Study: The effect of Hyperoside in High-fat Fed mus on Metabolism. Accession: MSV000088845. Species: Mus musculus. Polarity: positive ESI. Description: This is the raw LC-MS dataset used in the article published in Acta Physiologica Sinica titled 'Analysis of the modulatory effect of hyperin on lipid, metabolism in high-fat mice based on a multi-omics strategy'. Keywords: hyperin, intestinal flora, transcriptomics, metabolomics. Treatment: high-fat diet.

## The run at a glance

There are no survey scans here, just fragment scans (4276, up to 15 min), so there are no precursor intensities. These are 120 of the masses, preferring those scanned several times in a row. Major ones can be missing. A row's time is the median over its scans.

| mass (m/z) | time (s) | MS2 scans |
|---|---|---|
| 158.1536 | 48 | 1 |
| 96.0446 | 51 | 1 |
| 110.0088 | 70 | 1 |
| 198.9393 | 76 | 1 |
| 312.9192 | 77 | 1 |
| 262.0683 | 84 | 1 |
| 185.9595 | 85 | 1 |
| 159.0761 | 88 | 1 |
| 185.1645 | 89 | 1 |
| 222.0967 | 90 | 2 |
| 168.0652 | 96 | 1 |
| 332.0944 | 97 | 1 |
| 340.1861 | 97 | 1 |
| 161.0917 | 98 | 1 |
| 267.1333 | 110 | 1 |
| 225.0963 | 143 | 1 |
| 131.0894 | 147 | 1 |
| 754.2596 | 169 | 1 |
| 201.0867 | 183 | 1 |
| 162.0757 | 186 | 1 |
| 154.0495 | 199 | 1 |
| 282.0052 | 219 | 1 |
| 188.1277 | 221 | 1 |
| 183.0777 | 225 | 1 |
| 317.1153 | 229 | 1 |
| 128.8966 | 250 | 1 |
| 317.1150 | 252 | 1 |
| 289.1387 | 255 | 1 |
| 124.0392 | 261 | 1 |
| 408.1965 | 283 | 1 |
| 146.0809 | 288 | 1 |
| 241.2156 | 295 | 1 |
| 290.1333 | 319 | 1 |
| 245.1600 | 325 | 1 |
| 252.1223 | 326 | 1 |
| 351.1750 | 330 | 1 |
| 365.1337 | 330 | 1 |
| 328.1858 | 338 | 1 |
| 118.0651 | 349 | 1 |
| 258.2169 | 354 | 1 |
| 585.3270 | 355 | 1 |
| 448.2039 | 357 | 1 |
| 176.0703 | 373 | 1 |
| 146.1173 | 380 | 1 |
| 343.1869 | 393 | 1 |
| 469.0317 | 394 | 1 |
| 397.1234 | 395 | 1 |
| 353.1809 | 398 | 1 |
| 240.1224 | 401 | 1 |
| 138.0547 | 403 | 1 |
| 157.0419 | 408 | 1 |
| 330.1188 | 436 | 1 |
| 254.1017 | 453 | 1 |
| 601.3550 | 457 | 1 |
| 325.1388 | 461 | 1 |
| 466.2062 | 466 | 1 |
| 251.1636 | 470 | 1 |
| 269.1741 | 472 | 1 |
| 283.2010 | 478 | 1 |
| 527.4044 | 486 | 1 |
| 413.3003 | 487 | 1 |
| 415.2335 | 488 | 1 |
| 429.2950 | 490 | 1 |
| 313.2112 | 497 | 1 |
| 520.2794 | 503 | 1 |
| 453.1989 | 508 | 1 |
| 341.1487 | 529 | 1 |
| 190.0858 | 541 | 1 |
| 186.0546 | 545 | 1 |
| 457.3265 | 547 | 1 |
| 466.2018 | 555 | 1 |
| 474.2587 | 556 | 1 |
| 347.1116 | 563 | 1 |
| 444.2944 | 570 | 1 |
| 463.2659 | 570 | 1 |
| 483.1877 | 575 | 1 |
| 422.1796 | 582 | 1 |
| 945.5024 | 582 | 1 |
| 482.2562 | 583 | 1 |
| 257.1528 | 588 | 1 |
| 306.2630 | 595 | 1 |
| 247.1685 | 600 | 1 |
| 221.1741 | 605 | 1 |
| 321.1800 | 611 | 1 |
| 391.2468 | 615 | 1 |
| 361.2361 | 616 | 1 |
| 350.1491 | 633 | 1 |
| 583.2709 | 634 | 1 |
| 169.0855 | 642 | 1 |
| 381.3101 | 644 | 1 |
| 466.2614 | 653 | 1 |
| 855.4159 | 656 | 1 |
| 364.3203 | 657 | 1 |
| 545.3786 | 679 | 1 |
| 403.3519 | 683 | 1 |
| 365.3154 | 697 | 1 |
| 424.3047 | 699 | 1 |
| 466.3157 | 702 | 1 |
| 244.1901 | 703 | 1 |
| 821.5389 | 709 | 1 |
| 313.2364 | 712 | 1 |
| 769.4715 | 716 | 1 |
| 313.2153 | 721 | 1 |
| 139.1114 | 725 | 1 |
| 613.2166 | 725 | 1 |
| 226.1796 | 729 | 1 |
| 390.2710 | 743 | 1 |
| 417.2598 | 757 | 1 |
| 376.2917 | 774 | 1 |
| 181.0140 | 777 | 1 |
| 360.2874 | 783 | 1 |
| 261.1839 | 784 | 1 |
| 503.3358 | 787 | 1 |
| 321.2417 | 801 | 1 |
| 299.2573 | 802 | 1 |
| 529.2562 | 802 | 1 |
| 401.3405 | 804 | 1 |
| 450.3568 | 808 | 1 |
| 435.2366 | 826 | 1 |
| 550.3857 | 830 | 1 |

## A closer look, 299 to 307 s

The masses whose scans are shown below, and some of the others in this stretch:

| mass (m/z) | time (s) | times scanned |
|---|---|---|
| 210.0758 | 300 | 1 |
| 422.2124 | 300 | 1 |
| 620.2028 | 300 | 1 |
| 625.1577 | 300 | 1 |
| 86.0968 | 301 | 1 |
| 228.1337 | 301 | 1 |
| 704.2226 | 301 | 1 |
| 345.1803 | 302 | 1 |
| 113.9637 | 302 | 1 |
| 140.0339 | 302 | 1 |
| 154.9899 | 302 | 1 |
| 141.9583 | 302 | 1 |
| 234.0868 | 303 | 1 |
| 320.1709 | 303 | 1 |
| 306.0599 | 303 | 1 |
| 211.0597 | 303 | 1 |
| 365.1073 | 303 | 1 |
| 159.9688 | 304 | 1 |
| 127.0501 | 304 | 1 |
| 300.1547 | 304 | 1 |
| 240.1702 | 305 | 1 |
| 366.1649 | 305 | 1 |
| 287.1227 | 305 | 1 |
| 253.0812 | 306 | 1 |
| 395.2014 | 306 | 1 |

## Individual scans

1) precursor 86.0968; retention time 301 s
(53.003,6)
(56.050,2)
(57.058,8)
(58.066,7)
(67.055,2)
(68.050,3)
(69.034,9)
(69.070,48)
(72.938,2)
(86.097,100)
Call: Precursor loses NH3 to 69.070, C2H4 to 58.066.

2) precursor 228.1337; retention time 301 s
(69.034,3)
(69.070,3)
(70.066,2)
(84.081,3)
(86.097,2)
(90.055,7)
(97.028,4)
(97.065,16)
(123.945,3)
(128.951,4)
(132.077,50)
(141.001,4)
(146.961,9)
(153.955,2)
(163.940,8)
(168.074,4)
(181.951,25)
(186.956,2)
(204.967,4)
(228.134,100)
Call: Tentative composition C10H18N3O3+. The call may need more than this one scan.
Fragment ions: 69.034 = C4H5O+; 69.070 = C5H9+; 70.066 = C4H8N+; 84.081 = C5H10N+; 86.097 = C5H12N+; 90.055 = C3H8NO2+; 97.028 = C5H5O2+; 97.065 = C6H9O+; 132.077 = C4H10N3O2+; 228.134 = precursor

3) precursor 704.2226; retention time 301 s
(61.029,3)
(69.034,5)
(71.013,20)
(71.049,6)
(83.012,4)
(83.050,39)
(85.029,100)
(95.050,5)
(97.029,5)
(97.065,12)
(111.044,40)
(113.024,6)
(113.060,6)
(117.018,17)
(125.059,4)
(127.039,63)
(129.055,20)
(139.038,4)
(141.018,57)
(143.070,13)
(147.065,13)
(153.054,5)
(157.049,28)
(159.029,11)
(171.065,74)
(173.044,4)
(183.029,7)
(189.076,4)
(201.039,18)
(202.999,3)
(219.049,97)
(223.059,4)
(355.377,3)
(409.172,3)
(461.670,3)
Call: C26H42NO21+; most likely C26H38O21 as [M+NH4]+. No structure assigned. Class: Organooxygen compounds.
Fragment ions: 69.034 = C4H5O+; 71.013 = C3H3O2+; 71.049 = C4H7O+; 83.050 = C5H7O+; 85.029 = C4H5O2+; 95.050 = C6H7O+; 97.029 = C5H5O2+; 97.065 = C6H9O+; 111.044 = C6H7O2+; 113.024 = C5H5O3+; 113.060 = C6H9O2+; 117.018 = C4H5O4+; 127.039 = C6H7O3+; 129.055 = C6H9O3+; 139.038 = C7H7O3+; 141.018 = C6H5O4+; 143.070 = C7H11O3+; 147.065 = C6H11O4+; 153.054 = C8H9O3+; 157.049 = C7H9O4+; 159.029 = C6H7O5+; 171.065 = C8H11O4+; 173.044 = C7H9O5+; 183.029 = C8H7O5+; 189.076 = C8H13O5+; 201.039 = C8H9O6+; 219.049 = C8H11O7+

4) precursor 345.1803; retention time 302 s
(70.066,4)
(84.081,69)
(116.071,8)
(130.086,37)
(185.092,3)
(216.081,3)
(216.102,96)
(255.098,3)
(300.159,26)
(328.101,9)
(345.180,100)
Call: Composition C19H25N2O4+; not identified further.
Fragment ions: 70.066 = C4H8N+; 84.081 = C5H10N+; 116.071 = C5H10NO2+; 130.086 = C6H12NO2+; 216.102 = C13H14NO2+; 300.159 = C18H22NO3+; 345.180 = precursor

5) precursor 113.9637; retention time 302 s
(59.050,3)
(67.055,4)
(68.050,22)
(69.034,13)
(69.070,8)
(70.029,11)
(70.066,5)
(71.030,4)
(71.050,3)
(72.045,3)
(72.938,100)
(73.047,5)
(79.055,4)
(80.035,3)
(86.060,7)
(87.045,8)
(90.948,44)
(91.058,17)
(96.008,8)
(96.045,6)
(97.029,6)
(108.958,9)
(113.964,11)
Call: Likely iron adduct ion: FeC2H4NO+.

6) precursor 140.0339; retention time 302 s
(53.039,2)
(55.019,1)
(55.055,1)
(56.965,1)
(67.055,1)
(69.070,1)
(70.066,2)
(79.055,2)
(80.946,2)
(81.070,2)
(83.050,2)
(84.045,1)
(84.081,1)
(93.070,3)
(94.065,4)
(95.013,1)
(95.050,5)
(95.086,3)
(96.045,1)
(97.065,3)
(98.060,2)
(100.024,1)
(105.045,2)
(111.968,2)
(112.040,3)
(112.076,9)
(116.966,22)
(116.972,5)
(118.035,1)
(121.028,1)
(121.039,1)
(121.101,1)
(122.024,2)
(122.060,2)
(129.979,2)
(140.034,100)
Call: C6H6NO3+; most likely C6H5NO3 as [M+H]+. No structure assigned.

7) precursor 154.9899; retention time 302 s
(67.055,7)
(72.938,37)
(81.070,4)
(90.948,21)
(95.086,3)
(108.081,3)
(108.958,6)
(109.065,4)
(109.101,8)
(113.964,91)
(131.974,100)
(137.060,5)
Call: Likely inorganic or metal-containing ion.

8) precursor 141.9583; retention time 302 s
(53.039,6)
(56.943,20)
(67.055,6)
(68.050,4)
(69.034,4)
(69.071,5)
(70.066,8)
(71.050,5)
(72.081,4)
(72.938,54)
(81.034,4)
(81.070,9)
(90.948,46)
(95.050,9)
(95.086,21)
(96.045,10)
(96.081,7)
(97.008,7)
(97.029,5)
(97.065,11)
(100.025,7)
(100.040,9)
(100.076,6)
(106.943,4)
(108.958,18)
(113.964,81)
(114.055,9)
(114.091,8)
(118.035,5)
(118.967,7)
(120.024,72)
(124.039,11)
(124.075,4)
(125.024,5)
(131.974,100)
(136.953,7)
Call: Likely inorganic or metal-containing ion.

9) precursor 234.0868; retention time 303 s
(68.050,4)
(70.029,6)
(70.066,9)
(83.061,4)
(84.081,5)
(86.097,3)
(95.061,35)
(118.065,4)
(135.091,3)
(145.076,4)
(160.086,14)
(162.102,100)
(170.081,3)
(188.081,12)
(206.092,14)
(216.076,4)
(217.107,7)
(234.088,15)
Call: C11H12N3O3+; most likely C11H11N3O3 as [M+H]+. No structure assigned. Class: Carboxylic acids and derivatives.
Structure candidates for C11H11N3O3 [M+H]+, most likely first: 0.19 O=Cc1cccn1C(Cc1cnc[nH]1)C(=O)O (in silico); 0.81 other
Fragment ions: 68.050 = C4H6N+; 70.029 = C3H4NO+; 70.066 = C4H8N+; 83.061 = C4H7N2+; 95.061 = C5H7N2+; 160.086 = C9H10N3+; 162.102 = C9H12N3+; 188.081 = C10H10N3O+; 206.092 = C10H12N3O2+; 234.088 = precursor

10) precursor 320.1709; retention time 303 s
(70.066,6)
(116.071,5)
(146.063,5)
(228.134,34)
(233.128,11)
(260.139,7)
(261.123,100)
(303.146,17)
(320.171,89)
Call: Tentatively N=C(N)NCCCC1NC(=O)C(Cc2ccc(O)cc2)NC1=O or a related isomer (C15H21N5O3, [M+H]+).
Fragment ions: 70.066 = C4H8N+; 116.071 = C5H10NO2+; 228.134 = C10H18N3O3+; 233.128 = C13H17N2O2+; 260.139 = C14H18N3O2+; 261.123 = C14H17N2O3+; 303.146 = C15H19N4O3+; 320.171 = precursor

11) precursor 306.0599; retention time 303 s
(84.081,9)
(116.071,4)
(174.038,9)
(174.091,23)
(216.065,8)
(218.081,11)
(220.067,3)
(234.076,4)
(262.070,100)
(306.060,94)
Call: Tentative formulas, best first: C14H12NO7+ 0.93. The first would be C14H11NO7 as [M+H]+. Under C14H12NO7+: peaks explained: 262.070 C13H12NO5+, 218.081 C12H12NO3+, 216.065 C12H10NO3+, 174.091 C11H12NO+. Precursor loses CO2 to 262.070.

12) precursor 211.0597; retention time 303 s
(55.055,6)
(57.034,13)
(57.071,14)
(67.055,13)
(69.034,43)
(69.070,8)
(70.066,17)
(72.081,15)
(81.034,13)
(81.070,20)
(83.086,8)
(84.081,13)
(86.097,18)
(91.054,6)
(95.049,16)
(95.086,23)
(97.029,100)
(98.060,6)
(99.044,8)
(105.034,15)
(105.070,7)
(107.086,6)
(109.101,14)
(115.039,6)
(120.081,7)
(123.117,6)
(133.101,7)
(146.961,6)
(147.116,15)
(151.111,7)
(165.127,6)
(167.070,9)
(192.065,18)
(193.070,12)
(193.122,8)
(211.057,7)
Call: Fragments with one fitting formula: 115.039 C5H7O3+, 107.086 C8H11+, 105.070 C8H9+, 99.044 C5H7O2+, 97.029 C5H5O2+, 95.049 C6H7O+, 91.054 C7H7+, 83.086 C6H11+, 81.070 C6H9+.

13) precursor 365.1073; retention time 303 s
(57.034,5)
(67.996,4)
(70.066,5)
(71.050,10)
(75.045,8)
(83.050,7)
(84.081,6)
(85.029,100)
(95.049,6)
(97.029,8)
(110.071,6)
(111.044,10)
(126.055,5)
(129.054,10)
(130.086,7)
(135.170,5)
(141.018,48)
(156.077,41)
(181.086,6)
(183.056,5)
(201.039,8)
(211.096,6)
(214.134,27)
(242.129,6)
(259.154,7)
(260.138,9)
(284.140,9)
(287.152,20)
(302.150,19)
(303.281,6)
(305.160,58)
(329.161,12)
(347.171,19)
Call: C14H21O11+; most likely C14H20O11 as [M+H]+. No structure assigned.

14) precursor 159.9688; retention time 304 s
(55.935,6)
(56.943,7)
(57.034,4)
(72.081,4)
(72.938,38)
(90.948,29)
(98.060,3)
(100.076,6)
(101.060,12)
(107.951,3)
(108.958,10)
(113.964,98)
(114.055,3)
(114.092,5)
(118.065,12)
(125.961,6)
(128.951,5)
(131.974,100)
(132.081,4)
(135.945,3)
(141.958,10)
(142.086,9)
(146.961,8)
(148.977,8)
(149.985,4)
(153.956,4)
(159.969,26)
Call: Likely inorganic or metal-containing ion.

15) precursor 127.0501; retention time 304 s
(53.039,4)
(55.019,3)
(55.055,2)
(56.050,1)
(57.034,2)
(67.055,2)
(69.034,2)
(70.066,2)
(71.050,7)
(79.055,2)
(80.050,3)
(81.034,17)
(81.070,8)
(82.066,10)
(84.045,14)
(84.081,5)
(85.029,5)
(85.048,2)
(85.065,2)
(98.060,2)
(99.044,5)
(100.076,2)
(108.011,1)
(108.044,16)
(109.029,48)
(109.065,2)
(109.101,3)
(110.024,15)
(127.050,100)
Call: Composition C5H7N2O2+; not identified further.

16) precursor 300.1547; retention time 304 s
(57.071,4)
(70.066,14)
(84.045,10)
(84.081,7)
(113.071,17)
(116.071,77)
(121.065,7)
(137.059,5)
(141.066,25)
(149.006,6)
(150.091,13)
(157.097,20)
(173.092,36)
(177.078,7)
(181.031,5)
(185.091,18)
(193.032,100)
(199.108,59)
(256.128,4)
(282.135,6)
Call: C13H22N3O5+; most likely C13H21N3O5 as [M+H]+. No structure assigned.
Structure candidates, most likely first: 0.15 Thr-Thr-Pro, CC(O)C(N)C(=O)NC(C(=O)N1CCCC1C(=O)O)C(C)O as [M+H-H2O]+; 0.04 CC=C(N)C(=O)NC(C(=O)N1CCCC1C(=O)O)C(C)O as [M+H]+ (in silico); 0.81 other
Fragment ions: 57.071 = C4H9+; 70.066 = C4H8N+; 84.045 = C4H6NO+; 84.081 = C5H10N+; 113.071 = C5H9N2O+; 116.071 = C5H10NO2+; 121.065 = C8H9O+; 137.059 = C8H9O2+; 141.066 = C6H9N2O2+; 150.091 = C9H12NO+; 157.097 = C7H13N2O2+; 173.092 = C7H13N2O3+; 199.108 = C9H15N2O3+; 256.128 = C11H18N3O4+

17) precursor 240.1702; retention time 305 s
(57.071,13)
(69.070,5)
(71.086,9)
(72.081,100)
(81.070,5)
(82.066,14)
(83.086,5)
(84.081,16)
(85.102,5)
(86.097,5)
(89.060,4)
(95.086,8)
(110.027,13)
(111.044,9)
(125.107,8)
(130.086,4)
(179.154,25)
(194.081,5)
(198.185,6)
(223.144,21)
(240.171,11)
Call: Composition C12H22N3O2+; not identified further.
Fragment ions: 57.071 = C4H9+; 69.070 = C5H9+; 71.086 = C5H11+; 72.081 = C4H10N+; 81.070 = C6H9+; 82.066 = C5H8N+; 83.086 = C6H11+; 84.081 = C5H10N+; 85.102 = C6H13+; 86.097 = C5H12N+; 95.086 = C7H11+; 111.044 = C6H7O2+; 125.107 = C7H13N2+; 130.086 = C6H12NO2+; 179.154 = C11H19N2+; 223.144 = C12H19N2O2+; 240.171 = precursor

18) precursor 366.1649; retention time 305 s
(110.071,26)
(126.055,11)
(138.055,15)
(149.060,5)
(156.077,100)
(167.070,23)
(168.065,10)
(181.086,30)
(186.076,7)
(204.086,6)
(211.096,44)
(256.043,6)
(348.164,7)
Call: Tentative composition C17H24N3O6+.
Fragment ions: 110.071 = C5H8N3+; 126.055 = C6H8NO2+; 138.055 = C7H8NO2+; 149.060 = C9H9O2+; 156.077 = C6H10N3O2+; 167.070 = C9H11O3+; 168.065 = C8H10NO3+; 181.086 = C10H13O3+; 186.076 = C8H12NO4+; 204.086 = C8H14NO5+; 211.096 = C11H15O4+

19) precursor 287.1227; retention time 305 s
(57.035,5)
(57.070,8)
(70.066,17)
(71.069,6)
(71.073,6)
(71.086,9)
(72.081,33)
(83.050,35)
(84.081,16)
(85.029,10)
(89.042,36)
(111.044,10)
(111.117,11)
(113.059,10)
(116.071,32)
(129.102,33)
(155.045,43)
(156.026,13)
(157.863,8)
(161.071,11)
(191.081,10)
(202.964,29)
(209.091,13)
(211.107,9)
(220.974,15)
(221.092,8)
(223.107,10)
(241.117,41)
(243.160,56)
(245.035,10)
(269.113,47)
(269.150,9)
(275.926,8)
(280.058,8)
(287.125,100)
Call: Precursor loses H2O to 269.113, CH2O2 to 241.117, CH2O2 + H2O to 223.107. Fragments with one fitting formula: 155.045 C6H7N2O3+, 129.102 C6H13N2O+, 116.071 C5H10NO2+, 111.044 C6H7O2+, 85.029 C4H5O2+, 84.081 C5H10N+, 71.086 C5H11+. Often a marker: 84.081 (lysine or pipecolate immonium); isomers are possible.

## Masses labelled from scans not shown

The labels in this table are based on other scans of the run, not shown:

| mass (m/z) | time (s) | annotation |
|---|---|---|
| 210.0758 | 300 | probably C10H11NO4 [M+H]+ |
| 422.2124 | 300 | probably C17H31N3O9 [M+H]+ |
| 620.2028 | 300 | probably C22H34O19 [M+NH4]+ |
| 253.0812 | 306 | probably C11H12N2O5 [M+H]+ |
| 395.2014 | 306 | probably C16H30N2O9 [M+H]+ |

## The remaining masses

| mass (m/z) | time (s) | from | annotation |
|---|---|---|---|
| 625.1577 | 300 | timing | probably [M+Na]+ of the molecule that gives 620.2028 (C22H34O19) |
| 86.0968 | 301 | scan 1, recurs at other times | unknown (perhaps background, or a peak's tail) |
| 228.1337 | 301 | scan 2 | tentatively C10H18N3O3+ |
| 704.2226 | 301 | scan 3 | probably C26H38O21 [M+NH4]+ |
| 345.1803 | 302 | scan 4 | C19H25N2O4+ |
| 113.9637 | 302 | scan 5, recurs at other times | probably an iron adduct ion (perhaps background, or a peak's tail) |
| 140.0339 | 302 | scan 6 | probably C6H5NO3 [M+H]+ |
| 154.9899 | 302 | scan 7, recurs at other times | probably an inorganic or metal-containing ion (perhaps background, or a peak's tail) |
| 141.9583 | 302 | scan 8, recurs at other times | probably an inorganic or metal-containing ion (perhaps background, or a peak's tail) |
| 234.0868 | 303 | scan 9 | probably C11H11N3O3 [M+H]+ |
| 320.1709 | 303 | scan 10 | tentatively N=C(N)NCCCC1NC(=O)C(Cc2ccc(O)cc2)NC1=O or an isomer, C15H21N5O3 [M+H]+ |
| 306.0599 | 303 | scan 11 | unknown |
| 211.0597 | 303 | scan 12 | unknown |
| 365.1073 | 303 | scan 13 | probably C14H20O11 [M+H]+ |
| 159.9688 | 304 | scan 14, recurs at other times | probably an inorganic or metal-containing ion (perhaps background, or a peak's tail) |
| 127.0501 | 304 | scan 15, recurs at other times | probably C5H7N2O2+ (perhaps background, or a peak's tail) |
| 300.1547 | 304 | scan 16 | probably C13H21N3O5 [M+H]+ |
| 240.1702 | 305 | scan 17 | C12H22N3O2+ |
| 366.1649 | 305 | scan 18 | tentatively C17H24N3O6+ |
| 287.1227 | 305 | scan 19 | unknown |

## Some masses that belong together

- At 300 s, 2 masses probably come from one molecule, C22H34O19: 620.2028 [M+NH4]+ and 625.1577 [M+Na]+.